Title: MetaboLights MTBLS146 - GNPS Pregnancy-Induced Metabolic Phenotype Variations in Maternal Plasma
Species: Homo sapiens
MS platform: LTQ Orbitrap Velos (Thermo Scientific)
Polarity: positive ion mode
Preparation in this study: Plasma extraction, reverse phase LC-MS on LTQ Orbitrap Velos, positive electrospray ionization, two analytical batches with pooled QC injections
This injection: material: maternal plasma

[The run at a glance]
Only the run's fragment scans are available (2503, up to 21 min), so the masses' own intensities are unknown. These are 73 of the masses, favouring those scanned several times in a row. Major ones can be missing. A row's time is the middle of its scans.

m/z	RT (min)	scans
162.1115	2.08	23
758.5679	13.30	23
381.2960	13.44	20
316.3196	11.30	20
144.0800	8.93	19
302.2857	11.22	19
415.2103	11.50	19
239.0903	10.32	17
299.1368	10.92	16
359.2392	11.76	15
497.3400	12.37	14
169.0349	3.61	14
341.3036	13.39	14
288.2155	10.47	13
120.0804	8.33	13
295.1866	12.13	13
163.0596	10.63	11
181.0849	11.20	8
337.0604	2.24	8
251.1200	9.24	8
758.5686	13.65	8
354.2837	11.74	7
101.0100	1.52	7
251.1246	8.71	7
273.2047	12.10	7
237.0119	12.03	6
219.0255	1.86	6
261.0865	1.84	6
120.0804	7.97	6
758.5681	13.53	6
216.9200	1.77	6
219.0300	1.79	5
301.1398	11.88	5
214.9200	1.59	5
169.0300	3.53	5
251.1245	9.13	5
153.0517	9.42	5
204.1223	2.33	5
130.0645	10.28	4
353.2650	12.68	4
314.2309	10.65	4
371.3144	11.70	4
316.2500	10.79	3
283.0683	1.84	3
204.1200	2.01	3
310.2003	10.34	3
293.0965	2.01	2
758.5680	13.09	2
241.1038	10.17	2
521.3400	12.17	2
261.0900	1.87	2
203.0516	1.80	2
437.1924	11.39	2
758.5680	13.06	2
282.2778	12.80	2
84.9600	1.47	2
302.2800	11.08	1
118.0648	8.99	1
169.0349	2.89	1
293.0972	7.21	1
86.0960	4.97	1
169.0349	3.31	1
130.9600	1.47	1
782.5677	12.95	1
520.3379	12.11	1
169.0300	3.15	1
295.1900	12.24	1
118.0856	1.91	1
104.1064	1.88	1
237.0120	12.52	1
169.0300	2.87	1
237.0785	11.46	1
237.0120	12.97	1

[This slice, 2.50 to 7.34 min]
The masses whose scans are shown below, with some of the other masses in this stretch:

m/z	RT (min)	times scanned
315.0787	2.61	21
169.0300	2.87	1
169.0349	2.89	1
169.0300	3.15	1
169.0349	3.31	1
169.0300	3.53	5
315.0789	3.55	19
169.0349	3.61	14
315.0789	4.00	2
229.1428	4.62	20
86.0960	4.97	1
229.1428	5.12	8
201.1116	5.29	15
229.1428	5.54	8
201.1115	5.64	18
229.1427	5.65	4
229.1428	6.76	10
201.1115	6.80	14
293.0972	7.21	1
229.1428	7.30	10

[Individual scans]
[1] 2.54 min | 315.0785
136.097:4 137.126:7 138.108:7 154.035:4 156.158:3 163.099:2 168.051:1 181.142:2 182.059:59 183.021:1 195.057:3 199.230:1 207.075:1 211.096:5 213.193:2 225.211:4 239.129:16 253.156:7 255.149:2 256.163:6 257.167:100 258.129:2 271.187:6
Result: Tentative composition C10H16N2NaO8+. This scan alone may not settle the call. Much of the strong signal is not assigned to this ion.

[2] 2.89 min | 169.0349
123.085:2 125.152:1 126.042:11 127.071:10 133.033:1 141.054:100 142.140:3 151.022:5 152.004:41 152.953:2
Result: Tentative composition C5H5N4O3+. This scan alone may not settle the call. Much of the strong signal is not assigned to this ion.

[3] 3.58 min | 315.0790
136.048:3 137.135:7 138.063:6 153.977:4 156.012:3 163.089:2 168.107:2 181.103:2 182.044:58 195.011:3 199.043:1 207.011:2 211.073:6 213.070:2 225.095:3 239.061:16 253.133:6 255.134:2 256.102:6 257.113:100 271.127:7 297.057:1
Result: Tentative composition C10H16N2NaO8+. Much of the strong signal is not assigned to this ion.

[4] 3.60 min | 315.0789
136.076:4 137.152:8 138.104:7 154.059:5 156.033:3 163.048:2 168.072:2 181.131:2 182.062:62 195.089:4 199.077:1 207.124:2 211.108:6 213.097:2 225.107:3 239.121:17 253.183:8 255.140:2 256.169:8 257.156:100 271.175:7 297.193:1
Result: Tentative composition C10H16N2NaO8+. This scan alone may not settle the call. Much of the strong signal is not assigned to this ion.

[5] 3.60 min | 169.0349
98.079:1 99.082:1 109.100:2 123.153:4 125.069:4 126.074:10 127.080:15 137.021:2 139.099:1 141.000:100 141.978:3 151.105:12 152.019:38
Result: The ion is C5H5N4O3+. This scan alone may not settle the call. Much of the strong signal is not assigned to this ion.

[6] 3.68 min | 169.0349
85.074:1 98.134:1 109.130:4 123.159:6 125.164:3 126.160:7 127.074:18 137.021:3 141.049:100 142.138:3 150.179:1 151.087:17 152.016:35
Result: Tentative composition C5H5N4O3+. This scan alone may not settle the call. Much of the strong signal is not assigned to this ion.

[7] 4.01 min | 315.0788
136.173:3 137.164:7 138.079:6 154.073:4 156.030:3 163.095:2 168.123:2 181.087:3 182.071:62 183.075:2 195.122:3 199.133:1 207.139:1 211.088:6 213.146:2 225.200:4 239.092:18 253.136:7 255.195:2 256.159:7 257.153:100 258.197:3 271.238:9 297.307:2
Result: Tentative composition C10H16N2NaO8+. This scan alone may not settle the call. Much of the strong signal is not assigned to this ion.

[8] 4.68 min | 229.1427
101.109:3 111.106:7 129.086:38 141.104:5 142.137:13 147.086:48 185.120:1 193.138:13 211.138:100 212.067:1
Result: Ion C12H21O4+, likely [M+H]+ of C12H20O4; structure open. Much of the strong signal is not assigned to this ion.

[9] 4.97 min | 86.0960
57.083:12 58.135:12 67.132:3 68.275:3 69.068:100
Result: The ion is C5H12N+. This scan alone may not settle the call.

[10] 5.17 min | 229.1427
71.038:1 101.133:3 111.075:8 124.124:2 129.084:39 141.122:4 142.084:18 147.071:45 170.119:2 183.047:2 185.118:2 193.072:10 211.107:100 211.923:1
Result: Tentative composition C12H21O4+. This scan alone may not settle the call. Much of the strong signal is not assigned to this ion.

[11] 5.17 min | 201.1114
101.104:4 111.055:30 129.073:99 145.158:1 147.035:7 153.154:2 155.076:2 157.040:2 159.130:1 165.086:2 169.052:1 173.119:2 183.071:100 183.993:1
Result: Tentative composition C10H17O4+. This scan alone may not settle the call. Much of the strong signal is not assigned to this ion.

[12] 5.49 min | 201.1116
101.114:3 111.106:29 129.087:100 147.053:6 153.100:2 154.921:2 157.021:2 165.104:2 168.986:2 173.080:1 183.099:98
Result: Tentative composition C10H17O4+. This scan alone may not settle the call. Much of the strong signal is not assigned to this ion.

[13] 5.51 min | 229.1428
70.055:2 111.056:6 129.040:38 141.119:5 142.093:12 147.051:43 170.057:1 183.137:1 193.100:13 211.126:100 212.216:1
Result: Tentative composition C12H21O4+. This scan alone may not settle the call. Much of the strong signal is not assigned to this ion.

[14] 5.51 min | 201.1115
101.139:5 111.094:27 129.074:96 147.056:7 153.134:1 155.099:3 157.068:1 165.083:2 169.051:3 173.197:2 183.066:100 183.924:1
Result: Tentative composition C10H17O4+. This scan alone may not settle the call. Much of the strong signal is not assigned to this ion.

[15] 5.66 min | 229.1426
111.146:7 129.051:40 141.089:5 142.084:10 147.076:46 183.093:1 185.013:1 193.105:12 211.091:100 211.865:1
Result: Tentative composition C12H21O4+. This scan alone may not settle the call. Much of the strong signal is not assigned to this ion.

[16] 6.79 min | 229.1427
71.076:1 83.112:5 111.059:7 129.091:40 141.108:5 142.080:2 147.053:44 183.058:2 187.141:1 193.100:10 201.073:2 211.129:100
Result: Tentative composition C12H21O4+. This scan alone may not settle the call.

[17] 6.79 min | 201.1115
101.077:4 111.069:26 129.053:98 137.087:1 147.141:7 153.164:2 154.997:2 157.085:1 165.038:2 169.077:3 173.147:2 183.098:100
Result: Tentative composition C10H17O4+. This scan alone may not settle the call. Much of the strong signal is not assigned to this ion.

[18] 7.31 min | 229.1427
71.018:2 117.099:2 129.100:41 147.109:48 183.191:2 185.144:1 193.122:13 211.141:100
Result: Tentative composition C12H21O4+. This scan alone may not settle the call. Much of the strong signal is not assigned to this ion.

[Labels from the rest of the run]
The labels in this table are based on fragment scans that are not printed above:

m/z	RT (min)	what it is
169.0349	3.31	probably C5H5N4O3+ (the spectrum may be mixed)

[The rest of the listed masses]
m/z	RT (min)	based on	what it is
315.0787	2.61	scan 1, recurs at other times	tentatively C10H16N2NaO8+ (the spectrum may be mixed) (perhaps background, or a peak's tail)
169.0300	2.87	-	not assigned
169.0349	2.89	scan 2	tentatively C5H5N4O3+ (the spectrum may be mixed)
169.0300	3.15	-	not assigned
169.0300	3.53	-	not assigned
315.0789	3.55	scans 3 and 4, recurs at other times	tentatively C10H16N2NaO8+ (the spectrum may be mixed) (perhaps background, or a peak's tail)
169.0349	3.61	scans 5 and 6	probably C5H5N4O3+ (the spectrum may be mixed)
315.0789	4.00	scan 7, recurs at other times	tentatively C10H16N2NaO8+ (the spectrum may be mixed) (perhaps background, or a peak's tail)
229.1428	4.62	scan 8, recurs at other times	probably C12H20O4 [M+H]+ (the spectrum may be mixed) (perhaps background, or a peak's tail)
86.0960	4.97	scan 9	probably C5H12N+
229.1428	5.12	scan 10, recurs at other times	tentatively C12H21O4+ (the spectrum may be mixed) (perhaps background, or a peak's tail)
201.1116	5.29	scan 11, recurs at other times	tentatively C10H17O4+ (the spectrum may be mixed) (perhaps background, or a peak's tail)
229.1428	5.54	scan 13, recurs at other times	tentatively C12H21O4+ (the spectrum may be mixed) (perhaps background, or a peak's tail)
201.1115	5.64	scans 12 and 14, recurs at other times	tentatively C10H17O4+ (the spectrum may be mixed) (perhaps background, or a peak's tail)
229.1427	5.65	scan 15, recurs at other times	tentatively C12H21O4+ (the spectrum may be mixed) (perhaps background, or a peak's tail)
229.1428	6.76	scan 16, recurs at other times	tentatively C12H21O4+ (perhaps background, or a peak's tail)
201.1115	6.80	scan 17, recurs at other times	tentatively C10H17O4+ (the spectrum may be mixed) (perhaps background, or a peak's tail)
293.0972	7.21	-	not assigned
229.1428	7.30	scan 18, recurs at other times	tentatively C12H21O4+ (the spectrum may be mixed) (perhaps background, or a peak's tail)